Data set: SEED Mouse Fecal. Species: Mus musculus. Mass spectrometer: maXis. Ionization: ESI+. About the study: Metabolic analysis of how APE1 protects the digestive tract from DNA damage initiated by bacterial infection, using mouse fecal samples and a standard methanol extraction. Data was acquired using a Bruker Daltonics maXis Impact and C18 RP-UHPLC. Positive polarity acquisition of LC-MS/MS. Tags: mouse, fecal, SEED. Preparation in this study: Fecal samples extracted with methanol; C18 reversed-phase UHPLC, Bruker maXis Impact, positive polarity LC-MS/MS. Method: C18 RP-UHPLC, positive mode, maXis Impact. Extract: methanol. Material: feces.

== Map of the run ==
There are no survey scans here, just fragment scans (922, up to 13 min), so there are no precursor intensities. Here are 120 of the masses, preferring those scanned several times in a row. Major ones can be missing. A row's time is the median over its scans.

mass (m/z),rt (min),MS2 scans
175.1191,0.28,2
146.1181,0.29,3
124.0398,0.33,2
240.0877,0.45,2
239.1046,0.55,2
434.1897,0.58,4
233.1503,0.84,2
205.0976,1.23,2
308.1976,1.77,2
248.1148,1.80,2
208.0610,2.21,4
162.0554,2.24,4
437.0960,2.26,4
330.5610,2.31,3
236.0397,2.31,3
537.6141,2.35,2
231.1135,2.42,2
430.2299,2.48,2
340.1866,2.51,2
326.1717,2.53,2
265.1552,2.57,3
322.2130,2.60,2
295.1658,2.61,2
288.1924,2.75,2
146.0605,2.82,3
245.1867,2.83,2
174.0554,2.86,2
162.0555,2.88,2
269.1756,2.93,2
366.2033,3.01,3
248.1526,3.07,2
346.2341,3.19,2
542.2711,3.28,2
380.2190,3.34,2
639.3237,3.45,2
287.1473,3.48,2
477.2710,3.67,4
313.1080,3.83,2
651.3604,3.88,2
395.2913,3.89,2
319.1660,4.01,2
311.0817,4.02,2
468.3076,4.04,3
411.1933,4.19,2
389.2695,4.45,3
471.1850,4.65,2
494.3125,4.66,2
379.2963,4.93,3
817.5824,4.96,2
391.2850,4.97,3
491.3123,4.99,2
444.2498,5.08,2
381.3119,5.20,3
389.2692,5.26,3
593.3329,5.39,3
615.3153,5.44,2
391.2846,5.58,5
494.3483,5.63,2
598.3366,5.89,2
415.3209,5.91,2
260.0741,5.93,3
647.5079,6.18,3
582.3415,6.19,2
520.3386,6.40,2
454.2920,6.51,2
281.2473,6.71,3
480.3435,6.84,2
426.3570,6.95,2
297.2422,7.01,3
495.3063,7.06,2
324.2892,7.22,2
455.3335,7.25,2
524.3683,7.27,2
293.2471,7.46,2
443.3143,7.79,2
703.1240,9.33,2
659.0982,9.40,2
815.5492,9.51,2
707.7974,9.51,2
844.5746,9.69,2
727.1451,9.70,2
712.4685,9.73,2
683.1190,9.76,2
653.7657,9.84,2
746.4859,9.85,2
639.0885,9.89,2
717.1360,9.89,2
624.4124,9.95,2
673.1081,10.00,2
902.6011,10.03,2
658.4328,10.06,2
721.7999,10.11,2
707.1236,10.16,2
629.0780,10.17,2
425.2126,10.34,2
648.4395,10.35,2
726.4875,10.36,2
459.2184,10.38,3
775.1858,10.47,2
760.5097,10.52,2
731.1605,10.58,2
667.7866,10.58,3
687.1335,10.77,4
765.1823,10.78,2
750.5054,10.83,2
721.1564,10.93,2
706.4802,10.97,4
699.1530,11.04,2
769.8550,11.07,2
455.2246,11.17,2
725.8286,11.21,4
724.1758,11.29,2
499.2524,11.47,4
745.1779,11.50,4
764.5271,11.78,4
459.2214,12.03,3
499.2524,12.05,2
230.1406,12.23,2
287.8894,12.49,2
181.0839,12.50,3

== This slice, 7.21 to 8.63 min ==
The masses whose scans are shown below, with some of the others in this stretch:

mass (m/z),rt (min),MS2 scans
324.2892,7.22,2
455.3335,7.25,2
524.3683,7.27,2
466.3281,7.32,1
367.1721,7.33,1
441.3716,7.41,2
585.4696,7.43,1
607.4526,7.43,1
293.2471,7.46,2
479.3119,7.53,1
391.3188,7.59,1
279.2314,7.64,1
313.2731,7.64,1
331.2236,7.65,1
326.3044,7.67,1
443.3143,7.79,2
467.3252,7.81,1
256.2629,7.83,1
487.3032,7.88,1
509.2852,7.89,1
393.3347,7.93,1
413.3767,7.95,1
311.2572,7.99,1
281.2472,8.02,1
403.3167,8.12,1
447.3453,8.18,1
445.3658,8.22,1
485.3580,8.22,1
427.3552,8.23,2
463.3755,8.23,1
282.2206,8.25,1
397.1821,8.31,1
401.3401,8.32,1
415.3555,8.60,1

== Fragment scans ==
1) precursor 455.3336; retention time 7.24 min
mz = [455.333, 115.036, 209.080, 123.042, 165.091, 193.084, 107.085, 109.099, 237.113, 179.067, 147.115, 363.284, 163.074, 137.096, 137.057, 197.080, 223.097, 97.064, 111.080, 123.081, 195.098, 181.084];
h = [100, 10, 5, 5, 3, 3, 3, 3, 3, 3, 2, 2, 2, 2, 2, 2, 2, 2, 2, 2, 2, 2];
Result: Tentative composition C24H48NaO6+. This scan alone may not settle the call. (p = 0.76).
Annotated peaks:
455.333: C24H48NaO6+ (precursor)
195.098: C9H16NaO3+
181.084: C8H14NaO3+
165.091: C10H13O2+
137.096: C9H13O+
137.057: C6H10NaO2+
123.081: C8H11O+
115.036: C3H8NaO3+
111.080: C7H11O+

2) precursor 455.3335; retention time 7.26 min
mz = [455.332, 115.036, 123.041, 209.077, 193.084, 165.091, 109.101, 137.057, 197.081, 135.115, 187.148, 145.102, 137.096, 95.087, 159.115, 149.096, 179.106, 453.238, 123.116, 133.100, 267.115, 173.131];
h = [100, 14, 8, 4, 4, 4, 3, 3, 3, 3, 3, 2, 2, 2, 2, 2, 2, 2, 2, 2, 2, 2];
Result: Tentative composition C24H48NaO6+. This scan alone may not settle the call. (p = 0.77).
Annotated peaks:
455.332: C24H48NaO6+ (precursor)
165.091: C10H13O2+
149.096: C10H13O+
145.102: C11H13+
137.096: C9H13O+
137.057: C6H10NaO2+
123.116: C9H15+
115.036: C3H8NaO3+

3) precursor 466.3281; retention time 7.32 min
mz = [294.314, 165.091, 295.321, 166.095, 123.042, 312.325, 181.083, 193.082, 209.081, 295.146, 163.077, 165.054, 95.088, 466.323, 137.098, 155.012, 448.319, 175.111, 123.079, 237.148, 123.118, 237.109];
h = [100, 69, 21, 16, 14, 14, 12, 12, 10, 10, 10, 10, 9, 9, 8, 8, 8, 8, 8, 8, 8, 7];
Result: Tentative composition C23H49NO6P+. (p = 0.80). Likely class: Glycerophospholipids.
Annotated peaks:
448.319: C23H47NO5P+ loss of H2O
312.325: C20H42NO+
294.314: C20H40N+
237.148: C14H21O3+
175.111: C12H15O+
165.091: C10H13O2+
165.054: C9H9O3+
123.118: C9H15+

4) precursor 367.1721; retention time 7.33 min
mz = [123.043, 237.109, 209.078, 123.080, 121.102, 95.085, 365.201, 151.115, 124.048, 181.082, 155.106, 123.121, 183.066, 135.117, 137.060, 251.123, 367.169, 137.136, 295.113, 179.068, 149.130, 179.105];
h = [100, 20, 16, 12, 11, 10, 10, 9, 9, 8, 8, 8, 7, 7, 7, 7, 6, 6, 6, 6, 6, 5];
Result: Tentative composition C17H28NaO7+. The call may need more than this one scan. (p = 0.64).
Annotated peaks:
367.169: C17H28NaO7+ (precursor)
237.109: C11H18NaO4+
209.078: C9H14NaO4+
183.066: C9H11O4+
179.105: C9H16NaO2+
179.068: C8H12NaO3+
137.060: C8H9O2+
135.117: C10H15+
121.102: C9H13+
95.085: C7H11+

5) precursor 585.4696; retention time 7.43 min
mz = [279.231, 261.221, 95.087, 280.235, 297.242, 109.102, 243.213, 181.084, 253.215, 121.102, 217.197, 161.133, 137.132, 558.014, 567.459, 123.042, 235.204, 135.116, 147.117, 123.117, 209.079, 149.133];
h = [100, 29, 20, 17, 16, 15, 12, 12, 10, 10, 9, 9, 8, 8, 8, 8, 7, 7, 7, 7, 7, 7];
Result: Tentative composition C34H65O7+.
Annotated peaks:
567.459: C34H63O6+ loss of H2O
297.242: C18H33O3+
279.231: C18H31O2+
261.221: C18H29O+
253.215: C16H29O2+
243.213: C18H27+
235.204: C16H27O+
217.197: C16H25+
161.133: C12H17+
149.133: C11H17+
147.117: C11H15+
137.132: C10H17+
135.116: C10H15+
123.117: C9H15+
121.102: C9H13+
109.102: C8H13+
95.087: C7H11+

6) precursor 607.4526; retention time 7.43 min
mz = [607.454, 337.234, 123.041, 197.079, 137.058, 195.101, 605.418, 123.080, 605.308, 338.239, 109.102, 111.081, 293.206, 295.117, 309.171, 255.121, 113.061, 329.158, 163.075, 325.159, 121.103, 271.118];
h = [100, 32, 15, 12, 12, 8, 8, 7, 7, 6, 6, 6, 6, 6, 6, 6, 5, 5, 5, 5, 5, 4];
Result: Tentative composition C34H64NaO7+. This scan alone may not settle the call. (p = 0.74).
Annotated peaks:
607.454: C34H64NaO7+ (precursor)
337.234: C18H34NaO4+
309.171: C17H25O5+
197.079: C8H14NaO4+
137.058: C6H10NaO2+
121.103: C9H13+
113.061: C6H9O2+
111.081: C7H11O+
109.102: C8H13+

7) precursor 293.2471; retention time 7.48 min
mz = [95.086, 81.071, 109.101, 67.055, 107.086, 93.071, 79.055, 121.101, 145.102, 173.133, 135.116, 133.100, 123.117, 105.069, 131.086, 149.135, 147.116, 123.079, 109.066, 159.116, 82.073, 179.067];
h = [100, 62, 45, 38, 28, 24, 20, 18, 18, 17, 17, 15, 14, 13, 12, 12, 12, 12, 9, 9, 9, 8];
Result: A weak lead: FA 18:3 methyl ester, C19H32O2, [M+H]+. (p = 0.82).
Annotated peaks:
159.116: C12H15+
147.116: C11H15+
145.102: C11H13+
135.116: C10H15+
133.100: C10H13+
131.086: C10H11+
123.117: C9H15+
123.079: C8H11O+
121.101: C9H13+
109.101: C8H13+
109.066: C7H9O+
107.086: C8H11+
105.069: C8H9+
95.086: C7H11+
93.071: C7H9+
81.071: C6H9+
79.055: C6H7+
67.055: C5H7+

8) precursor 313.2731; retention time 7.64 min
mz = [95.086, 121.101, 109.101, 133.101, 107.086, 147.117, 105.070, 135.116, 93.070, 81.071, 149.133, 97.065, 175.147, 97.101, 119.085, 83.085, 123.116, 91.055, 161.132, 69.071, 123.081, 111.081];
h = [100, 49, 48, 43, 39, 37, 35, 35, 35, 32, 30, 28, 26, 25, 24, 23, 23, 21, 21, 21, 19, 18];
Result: Ion C19H37O3+, likely [M+H]+ of C19H36O3; structure open. (p = 0.79).
Annotated peaks:
161.132: C12H17+
149.133: C11H17+
147.117: C11H15+
135.116: C10H15+
133.101: C10H13+
123.116: C9H15+
123.081: C8H11O+
121.101: C9H13+
119.085: C9H11+
111.081: C7H11O+
109.101: C8H13+
107.086: C8H11+
105.070: C8H9+
97.101: C7H13+
97.065: C6H9O+
95.086: C7H11+
93.070: C7H9+
91.055: C7H7+
83.085: C6H11+
81.071: C6H9+
69.071: C5H9+

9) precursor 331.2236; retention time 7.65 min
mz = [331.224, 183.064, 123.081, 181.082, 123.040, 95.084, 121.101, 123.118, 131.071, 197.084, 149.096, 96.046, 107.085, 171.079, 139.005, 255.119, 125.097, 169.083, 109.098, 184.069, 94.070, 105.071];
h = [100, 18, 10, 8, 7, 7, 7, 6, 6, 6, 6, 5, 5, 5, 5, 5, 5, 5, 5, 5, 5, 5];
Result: By mass alone: 123.118 C9H15+, 105.071 C8H9+, 96.046 C5H6NO+.

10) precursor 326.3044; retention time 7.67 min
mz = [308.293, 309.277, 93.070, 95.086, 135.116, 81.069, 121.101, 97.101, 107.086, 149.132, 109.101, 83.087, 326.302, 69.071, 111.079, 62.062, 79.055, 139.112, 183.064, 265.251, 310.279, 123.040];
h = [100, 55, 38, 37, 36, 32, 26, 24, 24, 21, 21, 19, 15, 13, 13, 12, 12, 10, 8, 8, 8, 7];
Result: A weak lead: NAE 18:1, C20H39NO2, [M+H]+. (p = 0.50).
Annotated peaks:
309.277: C20H37O2+ loss of NH3
308.293: C20H38NO+ loss of H2O
265.251: C18H33O+ loss of C2H7NO
149.132: C11H17+
139.112: C9H15O+
135.116: C10H15+
121.101: C9H13+
109.101: C8H13+
107.086: C8H11+
97.101: C7H13+
95.086: C7H11+
93.070: C7H9+
83.087: C6H11+
81.069: C6H9+
79.055: C6H7+
69.071: C5H9+

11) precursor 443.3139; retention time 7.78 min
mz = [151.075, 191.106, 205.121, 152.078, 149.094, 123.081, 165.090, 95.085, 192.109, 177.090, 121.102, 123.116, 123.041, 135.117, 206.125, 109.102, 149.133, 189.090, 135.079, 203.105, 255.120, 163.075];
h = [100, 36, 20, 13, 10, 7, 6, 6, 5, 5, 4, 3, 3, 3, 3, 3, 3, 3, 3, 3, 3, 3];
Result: Tentatively CC(=CCCC1(C)CCc2c(C)c(O)cc(C)c2O1)CCC=C(C)CCCC(C)C(=O)O or a related isomer (C28H42O4, [M+H]+). (p = 0.52).
Ranked candidates for C28H42O4 [M+H]+:
CC(=CCCC1(C)CCc2c(C)c(O)cc(C)c2O1)CCC=C(C)CCCC(C)C(=O)O 0.08
COc1cc(C)c2c(c1)CCC(C)(CCC=C(C)CCC=C(C)CCCC(C)C(=O)O)O2 0.08
CC(=CCCC1(C)CCc2cc(O)c(C)c(C)c2O1)CCC=C(C)CCCC(C)C(=O)O (in silico) 0.07
COC(=O)C(C)CCCC(C)=CCCC(C)=CCCC1(C)CCc2cc(O)cc(C)c2O1 0.04
something else 0.73
Annotated peaks:
205.121: C13H17O2+
191.106: C12H15O2+
177.090: C11H13O2+
165.090: C10H13O2+
151.075: C9H11O2+
123.081: C8H11O+
121.102: C9H13+
95.085: C7H11+

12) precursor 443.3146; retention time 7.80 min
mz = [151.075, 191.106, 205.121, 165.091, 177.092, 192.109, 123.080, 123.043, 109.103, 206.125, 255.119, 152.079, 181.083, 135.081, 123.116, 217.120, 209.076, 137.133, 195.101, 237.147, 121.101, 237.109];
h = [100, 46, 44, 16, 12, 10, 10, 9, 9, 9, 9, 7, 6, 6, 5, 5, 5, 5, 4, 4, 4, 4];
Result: Tentatively CC(=CCCC1(C)CCc2c(C)c(O)cc(C)c2O1)CCC=C(C)CCCC(C)C(=O)O or a related isomer (C28H42O4, [M+H]+). (p = 0.51).
Ranked candidates for C28H42O4 [M+H]+:
CC(=CCCC1(C)CCc2c(C)c(O)cc(C)c2O1)CCC=C(C)CCCC(C)C(=O)O 0.08
COc1cc(C)c2c(c1)CCC(C)(CCC=C(C)CCC=C(C)CCCC(C)C(=O)O)O2 0.08
CC(=CCCC1(C)CCc2cc(O)c(C)c(C)c2O1)CCC=C(C)CCCC(C)C(=O)O (in silico) 0.07
COC(=O)C(C)CCCC(C)=CCCC(C)=CCCC1(C)CCc2cc(O)cc(C)c2O1 0.04
something else 0.73
Annotated peaks:
205.121: C13H17O2+
195.101: C11H15O3+
191.106: C12H15O2+
177.092: C11H13O2+
165.091: C10H13O2+
151.075: C9H11O2+
137.133: C10H17+
135.081: C9H11O+
123.116: C9H15+
123.080: C8H11O+
121.101: C9H13+
109.103: C8H13+

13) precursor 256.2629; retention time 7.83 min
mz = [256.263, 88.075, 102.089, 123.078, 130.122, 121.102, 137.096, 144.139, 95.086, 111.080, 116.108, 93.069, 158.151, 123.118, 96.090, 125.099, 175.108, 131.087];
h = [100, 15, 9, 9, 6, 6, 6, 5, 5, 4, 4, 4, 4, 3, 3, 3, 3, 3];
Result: Ion C16H34NO+, likely [M+H]+ of C16H33NO; structure open. (p = 0.87). Likely class: Fatty Acyls.
Annotated peaks:
256.263: C16H34NO+ (precursor)
144.139: C8H18NO+
130.122: C7H16NO+
123.118: C9H15+
121.102: C9H13+
116.108: C6H14NO+
111.080: C7H11O+
95.086: C7H11+
93.069: C7H9+
88.075: C4H10NO+

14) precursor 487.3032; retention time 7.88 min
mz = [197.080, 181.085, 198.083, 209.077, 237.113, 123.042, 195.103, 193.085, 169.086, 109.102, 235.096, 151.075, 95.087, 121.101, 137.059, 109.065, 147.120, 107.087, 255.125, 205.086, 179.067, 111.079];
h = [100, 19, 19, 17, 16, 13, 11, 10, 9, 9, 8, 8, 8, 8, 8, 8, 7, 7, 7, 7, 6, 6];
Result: Tentative composition C29H43O6+. (p = 0.75).
Annotated peaks:
255.125: C13H19O5+
237.113: C13H17O4+
235.096: C13H15O4+
205.086: C12H13O3+
197.080: C10H13O4+
195.103: C11H15O3+
193.085: C11H13O3+
181.085: C10H13O3+
169.086: C9H13O3+
151.075: C9H11O2+
137.059: C8H9O2+
121.101: C9H13+
111.079: C7H11O+
109.102: C8H13+
109.065: C7H9O+
107.087: C8H11+
95.087: C7H11+

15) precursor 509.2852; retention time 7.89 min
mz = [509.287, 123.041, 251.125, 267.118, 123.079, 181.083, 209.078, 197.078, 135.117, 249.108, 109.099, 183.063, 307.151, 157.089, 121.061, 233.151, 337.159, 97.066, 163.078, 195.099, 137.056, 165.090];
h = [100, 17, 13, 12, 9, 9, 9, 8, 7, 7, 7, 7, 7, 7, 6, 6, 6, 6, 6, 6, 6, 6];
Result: Tentative composition C29H42NaO6+. This ion alone may not settle the call. (p = 0.76).
Annotated peaks:
509.287: C29H42NaO6+ (precursor)
307.151: C15H24NaO5+
267.118: C21H15+
251.125: C12H20NaO4+
233.151: C13H22NaO2+
209.078: C9H14NaO4+
197.078: C8H14NaO4+
195.099: C9H16NaO3+
183.063: C7H12NaO4+
181.083: C8H14NaO3+
165.090: C8H14NaO2+
135.117: C10H15+
121.061: C6H10NaO+
97.066: C6H9O+

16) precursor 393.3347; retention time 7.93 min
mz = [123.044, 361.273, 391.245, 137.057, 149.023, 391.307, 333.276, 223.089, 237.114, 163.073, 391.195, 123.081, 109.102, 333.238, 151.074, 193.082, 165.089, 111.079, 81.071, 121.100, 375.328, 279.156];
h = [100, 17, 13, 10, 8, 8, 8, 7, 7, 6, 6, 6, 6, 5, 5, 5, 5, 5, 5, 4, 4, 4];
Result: Ion C25H45O3+, likely [M+H]+ of C25H44O3; structure open. This scan alone may not settle the call. (p = 0.87).
Annotated peaks:
375.328: C25H43O2+ loss of H2O
123.081: C8H11O+
121.100: C9H13+
109.102: C8H13+
81.071: C6H9+

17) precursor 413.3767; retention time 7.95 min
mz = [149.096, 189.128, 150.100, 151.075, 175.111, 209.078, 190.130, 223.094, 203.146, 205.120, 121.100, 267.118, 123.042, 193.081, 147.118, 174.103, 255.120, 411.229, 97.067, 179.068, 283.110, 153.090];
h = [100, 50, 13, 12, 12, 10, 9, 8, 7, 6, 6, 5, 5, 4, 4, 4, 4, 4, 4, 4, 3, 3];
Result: Likely alpha-Tocopherol, Cc1c(C)c2c(c(C)c1O)CCC(C)(CCCC(C)CCCC(C)CCCC(C)C)O2 or a close isomer (C29H50O2, [M+H-H2O]+). This scan alone may not settle the call. (p = 0.87).
Annotated peaks:
189.128: C13H17O+
175.111: C12H15O+
149.096: C10H13O+
147.118: C11H15+
121.100: C9H13+

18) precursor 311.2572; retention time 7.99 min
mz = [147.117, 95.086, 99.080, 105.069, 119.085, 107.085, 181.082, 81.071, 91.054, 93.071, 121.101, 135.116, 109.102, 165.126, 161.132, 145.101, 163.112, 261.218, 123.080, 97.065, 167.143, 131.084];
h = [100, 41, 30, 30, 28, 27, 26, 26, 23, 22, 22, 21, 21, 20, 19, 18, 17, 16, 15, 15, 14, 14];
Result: A weak lead: FA 18:2;O methyl ester, C19H34O3, [M+H]+. (p = 0.54).
Annotated peaks:
167.143: C11H19O+
165.126: C11H17O+
163.112: C11H15O+
161.132: C12H17+
147.117: C11H15+
145.101: C11H13+
135.116: C10H15+
123.080: C8H11O+
121.101: C9H13+
119.085: C9H11+
109.102: C8H13+
107.085: C8H11+
105.069: C8H9+
99.080: C6H11O+
97.065: C6H9O+
95.086: C7H11+
93.071: C7H9+
91.054: C7H7+
81.071: C6H9+

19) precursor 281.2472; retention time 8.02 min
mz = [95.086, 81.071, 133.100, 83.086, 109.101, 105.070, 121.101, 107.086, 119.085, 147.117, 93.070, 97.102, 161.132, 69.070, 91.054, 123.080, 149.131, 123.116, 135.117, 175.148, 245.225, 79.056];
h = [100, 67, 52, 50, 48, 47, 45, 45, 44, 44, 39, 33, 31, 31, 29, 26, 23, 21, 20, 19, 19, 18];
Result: A weak lead: FA 18:1;O, C18H34O3, [M+H-H2O]+. (p = 0.56).
Annotated peaks:
245.225: C18H29+ loss of 2 H2O
149.131: C11H17+
147.117: C11H15+
135.117: C10H15+
133.100: C10H13+
123.116: C9H15+
123.080: C8H11O+
121.101: C9H13+
119.085: C9H11+
109.101: C8H13+
107.086: C8H11+
105.070: C8H9+
97.102: C7H13+
95.086: C7H11+
93.070: C7H9+
91.054: C7H7+
83.086: C6H11+
81.071: C6H9+
79.056: C6H7+
69.070: C5H9+

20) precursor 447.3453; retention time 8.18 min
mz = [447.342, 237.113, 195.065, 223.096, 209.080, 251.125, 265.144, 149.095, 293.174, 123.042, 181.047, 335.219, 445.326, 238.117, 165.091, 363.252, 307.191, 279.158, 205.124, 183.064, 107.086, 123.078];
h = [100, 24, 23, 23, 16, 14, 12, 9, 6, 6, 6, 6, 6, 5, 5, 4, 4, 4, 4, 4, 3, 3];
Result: Tentative composition C26H48NaO4+. This scan alone may not settle the call.

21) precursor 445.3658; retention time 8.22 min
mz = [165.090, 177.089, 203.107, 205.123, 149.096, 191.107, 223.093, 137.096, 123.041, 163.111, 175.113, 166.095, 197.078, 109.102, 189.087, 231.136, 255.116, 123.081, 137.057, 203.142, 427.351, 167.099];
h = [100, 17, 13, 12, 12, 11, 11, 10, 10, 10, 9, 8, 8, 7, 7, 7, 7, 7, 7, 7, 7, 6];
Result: Ion formula C29H49O3+; adduct and structure open. This scan alone may not settle the call. (p = 0.95).
Annotated peaks:
205.123: C13H17O2+
203.142: C14H19O+
203.107: C13H15O2+
191.107: C12H15O2+
175.113: C12H15O+
165.090: C10H13O2+
163.111: C11H15O+
149.096: C10H13O+
137.096: C9H13O+
123.081: C8H11O+
109.102: C8H13+

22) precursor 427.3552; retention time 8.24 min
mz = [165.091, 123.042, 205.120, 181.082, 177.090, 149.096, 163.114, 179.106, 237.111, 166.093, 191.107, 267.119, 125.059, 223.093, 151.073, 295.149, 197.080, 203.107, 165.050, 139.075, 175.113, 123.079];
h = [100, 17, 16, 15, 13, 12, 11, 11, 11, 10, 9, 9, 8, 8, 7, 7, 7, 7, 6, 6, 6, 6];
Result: Tentative composition C29H47O2+. (p = 0.56).
Ranked candidates for C29H46O2 [M+H]+:
CC(C)=CCCC(C)=CCCC(C)CCCC1(C)CCc2c(C)c(O)c(C)c(C)c2O1 0.10
something else 0.90
Annotated peaks:
203.107: C13H15O2+
191.107: C12H15O2+
179.106: C11H15O2+
177.090: C11H13O2+
175.113: C12H15O+
165.091: C10H13O2+
149.096: C10H13O+
139.075: C8H11O2+
125.059: C7H9O2+
123.079: C8H11O+

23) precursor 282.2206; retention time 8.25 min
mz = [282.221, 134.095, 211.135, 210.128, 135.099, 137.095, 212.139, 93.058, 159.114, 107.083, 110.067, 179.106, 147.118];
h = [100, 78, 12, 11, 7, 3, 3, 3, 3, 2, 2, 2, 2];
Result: [M+H]+ of C20H27N; best candidate, uncertain: N-phenyl-4-(2,4,4-trimethylpentan-2-yl)aniline, CC(C)(C)CC(C)(C)c1ccc(Nc2ccccc2)cc1. (p = 0.57). Likely class: Benzene and substituted derivatives.
Ranked candidates for C20H27N [M+H]+:
N-phenyl-4-(2,4,4-trimethylpentan-2-yl)aniline, CC(C)(C)CC(C)(C)c1ccc(Nc2ccccc2)cc1 0.57
DBDPA, CC(C)(C)c1ccc(Nc2ccc(C(C)(C)C)cc2)cc1 0.10
4-(2-methylheptan-2-yl)-N-phenylaniline, CCCCCC(C)(C)c1ccc(Nc2ccccc2)cc1 0.06
something else 0.27
Annotated peaks:
282.221: C20H28N+ (precursor)
210.128: C15H16N+ loss of C5H12
134.095: C9H12N+

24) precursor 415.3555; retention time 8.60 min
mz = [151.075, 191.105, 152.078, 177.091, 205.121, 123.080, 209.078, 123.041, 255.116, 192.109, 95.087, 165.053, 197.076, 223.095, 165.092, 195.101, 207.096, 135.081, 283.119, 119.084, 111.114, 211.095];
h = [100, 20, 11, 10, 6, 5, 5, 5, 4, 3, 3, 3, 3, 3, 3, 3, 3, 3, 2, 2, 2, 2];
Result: Ranked ion formulas (unconfirmed): C28H47O2+ 0.54. Assuming C28H47O2+: assigned ions: 205.121 C13H17O2+, 177.091 C11H13O2+, 151.075 C9H11O2+, 123.080 C8H11O+.

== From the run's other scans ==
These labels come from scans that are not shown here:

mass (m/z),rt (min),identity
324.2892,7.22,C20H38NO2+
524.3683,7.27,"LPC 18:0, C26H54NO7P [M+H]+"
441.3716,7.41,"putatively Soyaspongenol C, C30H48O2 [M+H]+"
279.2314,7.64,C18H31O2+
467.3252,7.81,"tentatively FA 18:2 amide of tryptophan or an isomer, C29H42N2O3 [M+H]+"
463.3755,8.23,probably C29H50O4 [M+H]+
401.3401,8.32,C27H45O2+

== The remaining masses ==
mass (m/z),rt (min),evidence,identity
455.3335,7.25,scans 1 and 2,tentatively C24H48NaO6+
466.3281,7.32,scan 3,tentatively C23H49NO6P+
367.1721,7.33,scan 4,tentatively C17H28NaO7+
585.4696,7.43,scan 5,tentatively C34H65O7+
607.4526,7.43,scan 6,tentatively C34H64NaO7+
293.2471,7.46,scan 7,"tentatively FA 18:3 methyl ester, C19H32O2 [M+H]+"
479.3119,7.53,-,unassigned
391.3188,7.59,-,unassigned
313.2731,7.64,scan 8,probably C19H36O3 [M+H]+
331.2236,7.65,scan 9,unassigned
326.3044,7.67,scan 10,"tentatively NAE 18:1, C20H39NO2 [M+H]+"
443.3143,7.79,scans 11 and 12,"tentatively CC(=CCCC1(C)CCc2c(C)c(O)cc(C)c2O1)CCC=C(C)CCCC(C)C(=O)O or an isomer, C28H42O4 [M+H]+"
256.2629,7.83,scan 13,probably C16H33NO [M+H]+
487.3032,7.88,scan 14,tentatively C29H43O6+
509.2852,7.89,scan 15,tentatively C29H42NaO6+
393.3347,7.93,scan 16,probably C25H44O3 [M+H]+
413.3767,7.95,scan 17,"likely alpha-Tocopherol or an isomer, C29H50O2 [M+H-H2O]+"
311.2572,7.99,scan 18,"tentatively FA 18:2;O methyl ester, C19H34O3 [M+H]+"
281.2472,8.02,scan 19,"tentatively FA 18:1;O, C18H34O3 [M+H-H2O]+"
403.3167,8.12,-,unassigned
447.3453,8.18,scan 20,tentatively C26H48NaO4+
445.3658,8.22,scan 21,probably C29H49O3+
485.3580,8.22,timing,probably [M+Na]+ of the molecule that gives 463.3755 (C29H50O4)
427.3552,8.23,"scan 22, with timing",probably [M+H-2H2O]+ of the molecule that gives 463.3755 (C29H50O4)
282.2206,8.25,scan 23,"tentatively N-phenyl-4-(2,4,4-trimethylpentan-2-yl)aniline, C20H27N [M+H]+, usually a lab contaminant"
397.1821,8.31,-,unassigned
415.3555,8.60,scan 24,unassigned

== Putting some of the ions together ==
- At 8.23 min, 3 masses probably come from one molecule, C29H50O4: 463.3755 [M+H]+, 485.3580 [M+Na]+ and 427.3552 [M+H-2H2O]+.